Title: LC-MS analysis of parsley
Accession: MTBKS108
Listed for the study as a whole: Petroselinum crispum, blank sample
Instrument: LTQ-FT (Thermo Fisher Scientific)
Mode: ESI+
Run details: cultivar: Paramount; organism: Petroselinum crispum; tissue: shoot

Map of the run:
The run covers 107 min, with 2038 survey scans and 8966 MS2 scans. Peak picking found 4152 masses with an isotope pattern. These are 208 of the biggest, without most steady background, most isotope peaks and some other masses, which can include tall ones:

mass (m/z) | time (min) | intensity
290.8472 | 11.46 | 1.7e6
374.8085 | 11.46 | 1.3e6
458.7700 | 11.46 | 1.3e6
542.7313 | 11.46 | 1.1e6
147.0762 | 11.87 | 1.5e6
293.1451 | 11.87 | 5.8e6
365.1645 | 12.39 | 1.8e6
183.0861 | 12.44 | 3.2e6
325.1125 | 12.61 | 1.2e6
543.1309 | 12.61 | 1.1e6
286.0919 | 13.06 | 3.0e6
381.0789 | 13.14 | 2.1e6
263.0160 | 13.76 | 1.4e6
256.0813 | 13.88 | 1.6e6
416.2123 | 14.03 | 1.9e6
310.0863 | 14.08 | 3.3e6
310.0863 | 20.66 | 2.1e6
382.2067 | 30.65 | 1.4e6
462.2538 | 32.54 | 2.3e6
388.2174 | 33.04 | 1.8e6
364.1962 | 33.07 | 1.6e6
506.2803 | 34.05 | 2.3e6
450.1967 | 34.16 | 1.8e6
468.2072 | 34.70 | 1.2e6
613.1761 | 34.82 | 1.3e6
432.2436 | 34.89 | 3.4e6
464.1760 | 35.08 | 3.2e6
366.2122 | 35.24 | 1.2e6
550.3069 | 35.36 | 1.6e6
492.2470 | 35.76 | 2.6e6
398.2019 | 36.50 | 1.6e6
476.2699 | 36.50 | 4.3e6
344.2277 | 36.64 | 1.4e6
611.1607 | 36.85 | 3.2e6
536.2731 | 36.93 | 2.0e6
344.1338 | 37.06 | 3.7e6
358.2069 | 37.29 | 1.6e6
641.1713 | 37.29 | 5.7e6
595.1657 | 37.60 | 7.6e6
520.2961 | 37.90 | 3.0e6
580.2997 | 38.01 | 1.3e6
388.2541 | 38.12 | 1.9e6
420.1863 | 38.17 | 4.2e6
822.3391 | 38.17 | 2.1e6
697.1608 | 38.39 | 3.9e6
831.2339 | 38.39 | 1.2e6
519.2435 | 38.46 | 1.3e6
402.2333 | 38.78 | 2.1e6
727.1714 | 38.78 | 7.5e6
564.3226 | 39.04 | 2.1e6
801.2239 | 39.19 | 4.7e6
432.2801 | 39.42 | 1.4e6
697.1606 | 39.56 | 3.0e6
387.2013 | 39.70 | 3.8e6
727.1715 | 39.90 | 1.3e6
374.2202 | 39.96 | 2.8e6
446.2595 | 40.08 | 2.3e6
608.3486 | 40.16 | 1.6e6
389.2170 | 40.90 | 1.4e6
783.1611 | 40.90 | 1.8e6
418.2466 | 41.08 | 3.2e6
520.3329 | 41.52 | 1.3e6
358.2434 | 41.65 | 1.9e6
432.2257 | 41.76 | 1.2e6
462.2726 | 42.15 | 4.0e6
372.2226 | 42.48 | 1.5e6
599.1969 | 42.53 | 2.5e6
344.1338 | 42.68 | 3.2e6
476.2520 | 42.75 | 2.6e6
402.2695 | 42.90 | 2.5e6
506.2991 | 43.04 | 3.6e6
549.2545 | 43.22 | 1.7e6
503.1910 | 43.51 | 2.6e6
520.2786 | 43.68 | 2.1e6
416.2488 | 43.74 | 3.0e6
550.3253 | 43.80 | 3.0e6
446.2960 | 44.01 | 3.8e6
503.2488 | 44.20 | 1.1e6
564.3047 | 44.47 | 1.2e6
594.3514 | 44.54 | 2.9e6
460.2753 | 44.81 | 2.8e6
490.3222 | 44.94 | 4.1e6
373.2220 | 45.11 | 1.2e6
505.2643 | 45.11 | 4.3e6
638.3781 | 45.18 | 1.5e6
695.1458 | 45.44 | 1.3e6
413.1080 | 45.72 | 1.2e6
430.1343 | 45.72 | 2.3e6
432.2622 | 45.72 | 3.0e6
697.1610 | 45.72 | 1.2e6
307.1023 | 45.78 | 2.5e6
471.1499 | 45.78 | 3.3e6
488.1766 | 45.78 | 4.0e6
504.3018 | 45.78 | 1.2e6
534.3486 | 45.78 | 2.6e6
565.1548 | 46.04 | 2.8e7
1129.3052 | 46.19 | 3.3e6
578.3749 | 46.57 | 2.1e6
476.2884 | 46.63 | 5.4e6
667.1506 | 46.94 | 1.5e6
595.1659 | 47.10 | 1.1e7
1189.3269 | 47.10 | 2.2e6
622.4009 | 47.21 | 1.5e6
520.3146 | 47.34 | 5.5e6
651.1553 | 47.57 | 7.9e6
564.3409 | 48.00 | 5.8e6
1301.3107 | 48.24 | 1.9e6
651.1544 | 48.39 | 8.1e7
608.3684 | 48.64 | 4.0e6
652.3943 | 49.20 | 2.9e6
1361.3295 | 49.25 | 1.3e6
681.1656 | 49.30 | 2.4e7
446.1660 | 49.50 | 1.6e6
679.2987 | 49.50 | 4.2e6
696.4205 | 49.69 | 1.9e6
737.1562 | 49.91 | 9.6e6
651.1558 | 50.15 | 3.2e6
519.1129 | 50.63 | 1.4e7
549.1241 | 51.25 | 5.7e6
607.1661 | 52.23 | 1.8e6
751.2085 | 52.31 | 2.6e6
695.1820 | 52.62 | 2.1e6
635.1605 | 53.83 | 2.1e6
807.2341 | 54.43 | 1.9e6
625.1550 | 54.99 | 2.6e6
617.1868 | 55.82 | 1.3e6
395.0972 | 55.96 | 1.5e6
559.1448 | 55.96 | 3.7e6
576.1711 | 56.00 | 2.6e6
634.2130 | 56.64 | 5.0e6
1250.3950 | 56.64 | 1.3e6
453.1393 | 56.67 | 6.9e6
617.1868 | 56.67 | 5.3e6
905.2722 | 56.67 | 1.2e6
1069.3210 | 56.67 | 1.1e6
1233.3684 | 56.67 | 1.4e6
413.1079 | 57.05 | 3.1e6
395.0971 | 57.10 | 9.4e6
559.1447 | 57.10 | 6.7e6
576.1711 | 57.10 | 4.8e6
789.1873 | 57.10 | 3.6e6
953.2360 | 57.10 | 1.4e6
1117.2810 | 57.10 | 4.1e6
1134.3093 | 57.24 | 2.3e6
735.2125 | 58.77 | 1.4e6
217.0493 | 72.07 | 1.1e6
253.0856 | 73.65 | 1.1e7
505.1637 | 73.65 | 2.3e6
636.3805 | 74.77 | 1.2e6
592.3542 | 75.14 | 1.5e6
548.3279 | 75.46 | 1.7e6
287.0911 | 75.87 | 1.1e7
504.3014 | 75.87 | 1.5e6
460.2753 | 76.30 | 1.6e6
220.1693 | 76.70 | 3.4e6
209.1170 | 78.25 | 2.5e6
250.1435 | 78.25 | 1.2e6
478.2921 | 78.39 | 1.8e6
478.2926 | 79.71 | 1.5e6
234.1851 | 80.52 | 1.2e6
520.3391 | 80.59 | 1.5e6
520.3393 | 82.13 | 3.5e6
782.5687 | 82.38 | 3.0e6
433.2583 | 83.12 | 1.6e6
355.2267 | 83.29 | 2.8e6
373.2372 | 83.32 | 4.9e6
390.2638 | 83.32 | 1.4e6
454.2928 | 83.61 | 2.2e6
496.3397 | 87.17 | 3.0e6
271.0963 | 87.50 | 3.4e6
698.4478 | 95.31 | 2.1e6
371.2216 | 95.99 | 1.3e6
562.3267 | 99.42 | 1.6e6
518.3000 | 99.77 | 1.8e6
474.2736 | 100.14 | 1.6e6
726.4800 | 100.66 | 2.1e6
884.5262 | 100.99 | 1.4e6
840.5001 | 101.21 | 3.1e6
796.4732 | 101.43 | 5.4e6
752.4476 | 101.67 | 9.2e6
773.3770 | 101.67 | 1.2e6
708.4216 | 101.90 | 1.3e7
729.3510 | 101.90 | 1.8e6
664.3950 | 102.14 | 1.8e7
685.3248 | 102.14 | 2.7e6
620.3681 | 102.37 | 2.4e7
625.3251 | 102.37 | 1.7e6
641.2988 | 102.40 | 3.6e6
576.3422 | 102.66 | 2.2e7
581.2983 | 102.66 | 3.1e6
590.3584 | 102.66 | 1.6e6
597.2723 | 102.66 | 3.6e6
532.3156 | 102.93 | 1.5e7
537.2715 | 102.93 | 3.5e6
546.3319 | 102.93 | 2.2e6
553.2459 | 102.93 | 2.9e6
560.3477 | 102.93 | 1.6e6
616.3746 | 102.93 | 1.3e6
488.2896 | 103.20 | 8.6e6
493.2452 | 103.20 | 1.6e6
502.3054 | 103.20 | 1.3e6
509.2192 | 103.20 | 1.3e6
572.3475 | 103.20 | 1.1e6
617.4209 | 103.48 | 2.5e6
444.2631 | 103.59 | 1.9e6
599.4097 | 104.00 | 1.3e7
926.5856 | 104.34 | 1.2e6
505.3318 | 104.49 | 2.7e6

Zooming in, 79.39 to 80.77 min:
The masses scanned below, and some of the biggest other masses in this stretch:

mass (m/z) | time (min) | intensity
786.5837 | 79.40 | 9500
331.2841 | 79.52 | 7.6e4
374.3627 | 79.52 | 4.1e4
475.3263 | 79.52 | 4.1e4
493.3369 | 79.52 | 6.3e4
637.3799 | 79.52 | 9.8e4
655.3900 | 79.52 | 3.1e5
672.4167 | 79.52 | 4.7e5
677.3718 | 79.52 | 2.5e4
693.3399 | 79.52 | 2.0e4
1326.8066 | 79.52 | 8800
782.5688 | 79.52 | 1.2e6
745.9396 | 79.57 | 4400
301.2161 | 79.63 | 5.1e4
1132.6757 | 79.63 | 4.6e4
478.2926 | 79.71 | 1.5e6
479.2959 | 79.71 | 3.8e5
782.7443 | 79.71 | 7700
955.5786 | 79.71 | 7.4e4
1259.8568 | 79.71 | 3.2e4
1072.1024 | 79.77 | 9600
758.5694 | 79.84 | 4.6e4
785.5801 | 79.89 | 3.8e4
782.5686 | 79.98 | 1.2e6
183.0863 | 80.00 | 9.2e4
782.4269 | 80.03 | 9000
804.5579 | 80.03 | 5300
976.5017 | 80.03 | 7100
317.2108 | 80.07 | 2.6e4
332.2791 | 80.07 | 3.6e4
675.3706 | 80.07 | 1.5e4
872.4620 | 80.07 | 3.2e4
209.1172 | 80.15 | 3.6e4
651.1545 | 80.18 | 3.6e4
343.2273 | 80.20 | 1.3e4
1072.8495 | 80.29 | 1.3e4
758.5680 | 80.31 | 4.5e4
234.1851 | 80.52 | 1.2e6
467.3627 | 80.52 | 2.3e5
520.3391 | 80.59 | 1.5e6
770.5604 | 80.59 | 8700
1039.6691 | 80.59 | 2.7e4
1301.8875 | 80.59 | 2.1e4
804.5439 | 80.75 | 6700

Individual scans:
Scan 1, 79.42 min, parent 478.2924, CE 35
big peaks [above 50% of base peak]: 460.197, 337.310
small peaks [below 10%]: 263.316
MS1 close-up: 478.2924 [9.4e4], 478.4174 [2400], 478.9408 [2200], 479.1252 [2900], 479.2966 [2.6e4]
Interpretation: Tentative composition C23H45NO7P+. This scan alone may not settle the call. Some main peaks are unassigned, so the spectrum may be mixed.

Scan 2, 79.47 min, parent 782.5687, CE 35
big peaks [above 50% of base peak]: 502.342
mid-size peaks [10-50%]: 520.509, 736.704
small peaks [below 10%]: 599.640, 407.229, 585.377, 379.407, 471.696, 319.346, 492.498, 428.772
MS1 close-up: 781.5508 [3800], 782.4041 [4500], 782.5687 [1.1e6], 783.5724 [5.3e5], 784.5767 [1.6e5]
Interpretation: Tentatively the lipid PC 36:4 (C44H80NO8P, [M+H]+). Confidence 0.68.
Peaks: 520.509: C34H66NO2+

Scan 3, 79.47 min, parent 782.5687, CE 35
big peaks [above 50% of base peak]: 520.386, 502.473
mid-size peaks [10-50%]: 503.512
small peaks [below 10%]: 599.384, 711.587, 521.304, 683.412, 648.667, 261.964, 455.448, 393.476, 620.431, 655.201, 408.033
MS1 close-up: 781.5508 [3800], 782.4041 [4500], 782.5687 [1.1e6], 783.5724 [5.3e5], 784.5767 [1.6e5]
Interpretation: Tentative composition C44H81NO8P+. This scan alone may not settle the call.

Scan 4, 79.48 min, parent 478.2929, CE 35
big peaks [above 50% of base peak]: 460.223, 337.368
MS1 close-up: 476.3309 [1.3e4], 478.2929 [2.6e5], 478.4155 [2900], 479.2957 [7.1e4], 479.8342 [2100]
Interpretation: Tentative composition C23H45NO7P+. This scan alone may not settle the call. Some main peaks are unassigned, so the spectrum may be mixed.

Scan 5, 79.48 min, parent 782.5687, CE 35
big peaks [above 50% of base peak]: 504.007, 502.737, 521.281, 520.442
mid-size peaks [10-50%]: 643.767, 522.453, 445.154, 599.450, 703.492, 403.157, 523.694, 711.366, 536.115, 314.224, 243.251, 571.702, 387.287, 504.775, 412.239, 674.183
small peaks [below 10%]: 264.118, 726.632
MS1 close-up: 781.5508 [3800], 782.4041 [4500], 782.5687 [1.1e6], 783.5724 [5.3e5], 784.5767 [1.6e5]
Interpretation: Tentative composition C44H81NO8P+. Some main peaks are unassigned, so the spectrum may be mixed.

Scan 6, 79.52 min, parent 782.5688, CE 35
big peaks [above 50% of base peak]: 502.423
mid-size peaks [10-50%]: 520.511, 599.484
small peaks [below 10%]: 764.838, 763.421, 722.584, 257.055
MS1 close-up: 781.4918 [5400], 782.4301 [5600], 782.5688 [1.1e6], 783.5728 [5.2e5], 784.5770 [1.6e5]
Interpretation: Tentative composition C44H81NO8P+.

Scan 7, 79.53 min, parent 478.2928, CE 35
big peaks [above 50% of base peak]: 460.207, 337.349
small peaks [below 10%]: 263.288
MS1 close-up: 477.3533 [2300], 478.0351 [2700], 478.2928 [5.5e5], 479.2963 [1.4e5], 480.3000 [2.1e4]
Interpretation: Tentative composition C23H45NO7P+. This scan alone may not settle the call. Some main peaks are unassigned, so the spectrum may be mixed.

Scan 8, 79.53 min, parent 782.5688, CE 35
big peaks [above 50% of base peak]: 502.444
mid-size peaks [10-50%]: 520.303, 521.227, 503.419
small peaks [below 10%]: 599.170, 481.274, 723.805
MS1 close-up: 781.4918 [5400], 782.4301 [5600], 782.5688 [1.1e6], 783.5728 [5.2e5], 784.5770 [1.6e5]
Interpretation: Tentative composition C44H81NO8P+.

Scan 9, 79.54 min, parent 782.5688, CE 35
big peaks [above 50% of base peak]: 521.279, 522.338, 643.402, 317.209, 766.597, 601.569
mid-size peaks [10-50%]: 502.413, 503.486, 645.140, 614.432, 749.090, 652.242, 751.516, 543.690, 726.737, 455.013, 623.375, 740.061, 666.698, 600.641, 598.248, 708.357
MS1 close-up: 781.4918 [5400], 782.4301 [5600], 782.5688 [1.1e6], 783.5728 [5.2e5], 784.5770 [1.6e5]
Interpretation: Tentative composition C44H81NO8P+. Some main peaks are unassigned, so the spectrum may be mixed.

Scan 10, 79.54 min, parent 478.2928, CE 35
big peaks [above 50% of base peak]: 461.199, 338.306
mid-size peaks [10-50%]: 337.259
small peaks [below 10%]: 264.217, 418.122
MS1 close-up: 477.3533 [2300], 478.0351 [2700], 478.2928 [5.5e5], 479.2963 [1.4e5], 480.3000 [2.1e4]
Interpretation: Tentative composition C23H45NO7P+. This scan alone may not settle the call. Some main peaks are unassigned, so the spectrum may be mixed.

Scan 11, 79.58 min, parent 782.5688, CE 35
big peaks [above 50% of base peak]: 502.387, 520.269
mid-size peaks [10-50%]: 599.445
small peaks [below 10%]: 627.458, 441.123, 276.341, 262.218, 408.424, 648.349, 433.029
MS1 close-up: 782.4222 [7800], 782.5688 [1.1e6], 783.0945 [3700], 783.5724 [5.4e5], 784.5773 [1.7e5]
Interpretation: Tentative composition C44H81NO8P+.

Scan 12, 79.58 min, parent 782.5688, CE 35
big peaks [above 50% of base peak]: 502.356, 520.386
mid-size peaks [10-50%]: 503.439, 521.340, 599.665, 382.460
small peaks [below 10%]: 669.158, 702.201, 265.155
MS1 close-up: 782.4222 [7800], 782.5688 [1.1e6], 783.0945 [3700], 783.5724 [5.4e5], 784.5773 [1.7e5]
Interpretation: Tentative composition C44H81NO8P+. Confidence 0.74.
Peaks: 502.356: C31H51O3P+•; 521.340: C30H50O5P+

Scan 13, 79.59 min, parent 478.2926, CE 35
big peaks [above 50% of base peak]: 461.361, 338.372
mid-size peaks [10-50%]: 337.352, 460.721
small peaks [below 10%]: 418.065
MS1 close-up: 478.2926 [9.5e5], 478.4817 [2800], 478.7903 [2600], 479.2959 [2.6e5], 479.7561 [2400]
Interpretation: Tentative composition C23H45NO7P+. This scan alone may not settle the call. Some main peaks are unassigned, so the spectrum may be mixed.

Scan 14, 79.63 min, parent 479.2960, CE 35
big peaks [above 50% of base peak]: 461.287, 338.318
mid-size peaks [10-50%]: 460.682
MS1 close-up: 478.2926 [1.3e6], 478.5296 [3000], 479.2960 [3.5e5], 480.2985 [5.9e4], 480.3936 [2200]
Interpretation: Tentative composition C23H45NO7P+. What was isolated is the M+1 isotope of that ion.

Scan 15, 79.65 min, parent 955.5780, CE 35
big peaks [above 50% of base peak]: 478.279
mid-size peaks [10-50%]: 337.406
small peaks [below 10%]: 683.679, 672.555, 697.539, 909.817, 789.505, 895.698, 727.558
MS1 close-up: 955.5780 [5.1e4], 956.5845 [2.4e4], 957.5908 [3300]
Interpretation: Tentatively the lipid LPE 18:2 (C23H44NO7P, [2M+H]+). This ion alone may not settle the call. Confidence 0.61.
Peaks: 672.555: C42H74NO5+

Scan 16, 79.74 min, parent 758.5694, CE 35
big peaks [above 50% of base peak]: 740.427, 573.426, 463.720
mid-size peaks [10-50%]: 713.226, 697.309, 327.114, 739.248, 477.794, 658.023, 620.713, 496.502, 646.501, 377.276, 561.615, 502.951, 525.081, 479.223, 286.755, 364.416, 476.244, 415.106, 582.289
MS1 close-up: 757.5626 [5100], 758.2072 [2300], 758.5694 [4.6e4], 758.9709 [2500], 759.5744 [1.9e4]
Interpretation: Tentative composition C42H81NO8P+. Some main peaks are unassigned, so the spectrum may be mixed.

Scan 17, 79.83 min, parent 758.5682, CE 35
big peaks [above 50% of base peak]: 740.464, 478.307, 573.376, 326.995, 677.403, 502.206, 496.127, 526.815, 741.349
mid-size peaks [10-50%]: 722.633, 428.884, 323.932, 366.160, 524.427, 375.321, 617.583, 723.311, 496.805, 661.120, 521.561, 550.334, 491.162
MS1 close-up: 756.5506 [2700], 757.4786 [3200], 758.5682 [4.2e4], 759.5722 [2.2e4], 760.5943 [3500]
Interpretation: Tentative composition C42H81NO8P+. This scan alone may not settle the call. Some main peaks are unassigned, so the spectrum may be mixed.

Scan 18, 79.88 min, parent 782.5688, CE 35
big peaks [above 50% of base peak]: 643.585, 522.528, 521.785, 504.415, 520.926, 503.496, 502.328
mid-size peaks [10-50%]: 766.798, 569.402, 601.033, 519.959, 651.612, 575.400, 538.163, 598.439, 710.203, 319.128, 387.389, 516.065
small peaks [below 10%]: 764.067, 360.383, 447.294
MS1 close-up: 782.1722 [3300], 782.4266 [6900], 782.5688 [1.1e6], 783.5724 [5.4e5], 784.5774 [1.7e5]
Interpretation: Tentative composition C44H81NO8P+.

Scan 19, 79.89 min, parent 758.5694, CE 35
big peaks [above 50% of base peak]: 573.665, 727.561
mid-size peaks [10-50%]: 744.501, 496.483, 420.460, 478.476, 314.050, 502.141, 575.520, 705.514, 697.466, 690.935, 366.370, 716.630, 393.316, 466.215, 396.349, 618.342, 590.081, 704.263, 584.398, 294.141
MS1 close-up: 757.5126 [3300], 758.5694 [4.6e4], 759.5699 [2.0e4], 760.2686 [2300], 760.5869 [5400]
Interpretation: Tentative composition C42H81NO8P+.

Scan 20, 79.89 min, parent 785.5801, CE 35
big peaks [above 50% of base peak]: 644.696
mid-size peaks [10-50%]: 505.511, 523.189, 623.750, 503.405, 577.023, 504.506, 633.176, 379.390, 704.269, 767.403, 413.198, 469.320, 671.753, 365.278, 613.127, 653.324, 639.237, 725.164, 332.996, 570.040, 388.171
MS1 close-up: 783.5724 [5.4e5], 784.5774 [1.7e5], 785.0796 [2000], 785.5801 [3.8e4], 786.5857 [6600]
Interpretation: Tentative composition C43H82N2O8P+. Some main peaks are unassigned, so the spectrum may be mixed.

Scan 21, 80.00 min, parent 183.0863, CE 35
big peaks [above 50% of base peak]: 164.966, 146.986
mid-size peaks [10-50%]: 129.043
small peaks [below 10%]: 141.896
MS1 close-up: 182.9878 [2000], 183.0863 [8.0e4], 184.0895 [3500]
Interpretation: Tentative composition C6H15O6+. Some main peaks are unassigned, so the spectrum may be mixed.

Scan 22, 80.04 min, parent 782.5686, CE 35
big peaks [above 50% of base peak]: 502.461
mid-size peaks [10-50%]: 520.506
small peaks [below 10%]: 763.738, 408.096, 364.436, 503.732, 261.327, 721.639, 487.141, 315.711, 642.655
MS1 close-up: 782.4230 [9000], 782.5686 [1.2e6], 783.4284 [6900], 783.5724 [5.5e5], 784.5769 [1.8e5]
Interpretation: Tentatively the lipid PC 36:4 (C44H80NO8P, [M+H]+). Confidence 0.55.
Peaks: 502.461: C33H60NO2+

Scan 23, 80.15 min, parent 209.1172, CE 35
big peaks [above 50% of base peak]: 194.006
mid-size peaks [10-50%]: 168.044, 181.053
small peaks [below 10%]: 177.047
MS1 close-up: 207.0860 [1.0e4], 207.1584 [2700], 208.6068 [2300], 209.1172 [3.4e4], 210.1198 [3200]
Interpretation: Tentative composition C12H17O3+. Some main peaks are unassigned, so the spectrum may be mixed.

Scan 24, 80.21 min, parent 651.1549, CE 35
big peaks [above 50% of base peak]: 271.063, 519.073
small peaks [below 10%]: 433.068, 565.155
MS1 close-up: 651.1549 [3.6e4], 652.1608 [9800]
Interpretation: The ion is C29H31O17+. This scan alone may not settle the call.

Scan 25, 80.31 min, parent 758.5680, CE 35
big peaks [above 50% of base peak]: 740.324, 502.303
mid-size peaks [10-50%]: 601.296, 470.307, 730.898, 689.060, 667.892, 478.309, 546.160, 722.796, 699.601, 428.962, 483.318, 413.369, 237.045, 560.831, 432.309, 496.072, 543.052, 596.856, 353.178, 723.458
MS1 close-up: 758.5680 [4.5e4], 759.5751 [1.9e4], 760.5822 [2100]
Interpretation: Tentative composition C42H81NO8P+. This scan alone may not settle the call. Some main peaks are unassigned, so the spectrum may be mixed.

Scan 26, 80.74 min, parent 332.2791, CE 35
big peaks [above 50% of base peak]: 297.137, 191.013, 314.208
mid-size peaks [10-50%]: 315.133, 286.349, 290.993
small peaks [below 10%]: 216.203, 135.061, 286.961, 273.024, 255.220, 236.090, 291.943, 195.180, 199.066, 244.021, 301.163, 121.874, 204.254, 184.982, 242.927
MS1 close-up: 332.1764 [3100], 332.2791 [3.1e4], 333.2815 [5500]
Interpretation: Tentative composition C18H38NO4+. Some main peaks are unassigned, so the spectrum may be mixed.

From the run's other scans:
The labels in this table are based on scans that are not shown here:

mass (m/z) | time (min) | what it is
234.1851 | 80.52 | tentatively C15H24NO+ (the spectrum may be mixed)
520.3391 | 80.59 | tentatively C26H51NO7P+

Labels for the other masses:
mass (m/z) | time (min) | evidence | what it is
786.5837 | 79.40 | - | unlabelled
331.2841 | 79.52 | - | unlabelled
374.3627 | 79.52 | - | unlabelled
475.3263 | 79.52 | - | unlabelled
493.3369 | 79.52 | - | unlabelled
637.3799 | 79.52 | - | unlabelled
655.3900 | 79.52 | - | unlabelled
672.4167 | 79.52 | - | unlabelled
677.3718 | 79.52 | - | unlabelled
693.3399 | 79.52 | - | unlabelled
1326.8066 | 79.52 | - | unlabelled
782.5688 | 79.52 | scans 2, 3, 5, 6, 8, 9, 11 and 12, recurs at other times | tentatively PC 36:4, C44H80NO8P [M+H]+ (perhaps background, or a peak's tail)
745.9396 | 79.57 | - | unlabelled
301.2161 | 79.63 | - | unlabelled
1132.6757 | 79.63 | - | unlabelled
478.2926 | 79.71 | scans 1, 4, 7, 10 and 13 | tentatively C23H45NO7P+ (the spectrum may be mixed)
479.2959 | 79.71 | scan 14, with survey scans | probably an isotope peak of 478.2926
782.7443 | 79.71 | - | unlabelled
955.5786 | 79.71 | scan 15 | tentatively LPE 18:2, C23H44NO7P [2M+H]+
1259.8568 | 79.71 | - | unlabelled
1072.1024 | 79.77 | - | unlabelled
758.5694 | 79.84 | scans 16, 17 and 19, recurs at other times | tentatively C42H81NO8P+ (the spectrum may be mixed) (perhaps background, or a peak's tail)
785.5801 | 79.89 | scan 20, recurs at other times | tentatively C43H82N2O8P+ (the spectrum may be mixed) (perhaps background, or a peak's tail)
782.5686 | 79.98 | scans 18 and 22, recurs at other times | tentatively PC 36:4, C44H80NO8P [M+H]+ (perhaps background, or a peak's tail)
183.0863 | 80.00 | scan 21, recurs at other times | tentatively C6H15O6+ (the spectrum may be mixed) (perhaps background, or a peak's tail)
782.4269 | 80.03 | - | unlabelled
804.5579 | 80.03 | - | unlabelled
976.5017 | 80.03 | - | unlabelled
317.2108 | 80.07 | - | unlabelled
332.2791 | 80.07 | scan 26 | tentatively C18H38NO4+ (the spectrum may be mixed)
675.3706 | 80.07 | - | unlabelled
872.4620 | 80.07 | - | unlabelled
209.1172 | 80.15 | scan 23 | tentatively C12H17O3+ (the spectrum may be mixed)
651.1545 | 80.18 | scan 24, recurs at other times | probably C29H31O17+ (perhaps background, or a peak's tail)
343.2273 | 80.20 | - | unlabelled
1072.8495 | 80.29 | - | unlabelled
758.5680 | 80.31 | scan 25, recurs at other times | tentatively C42H81NO8P+ (the spectrum may be mixed) (perhaps background, or a peak's tail)
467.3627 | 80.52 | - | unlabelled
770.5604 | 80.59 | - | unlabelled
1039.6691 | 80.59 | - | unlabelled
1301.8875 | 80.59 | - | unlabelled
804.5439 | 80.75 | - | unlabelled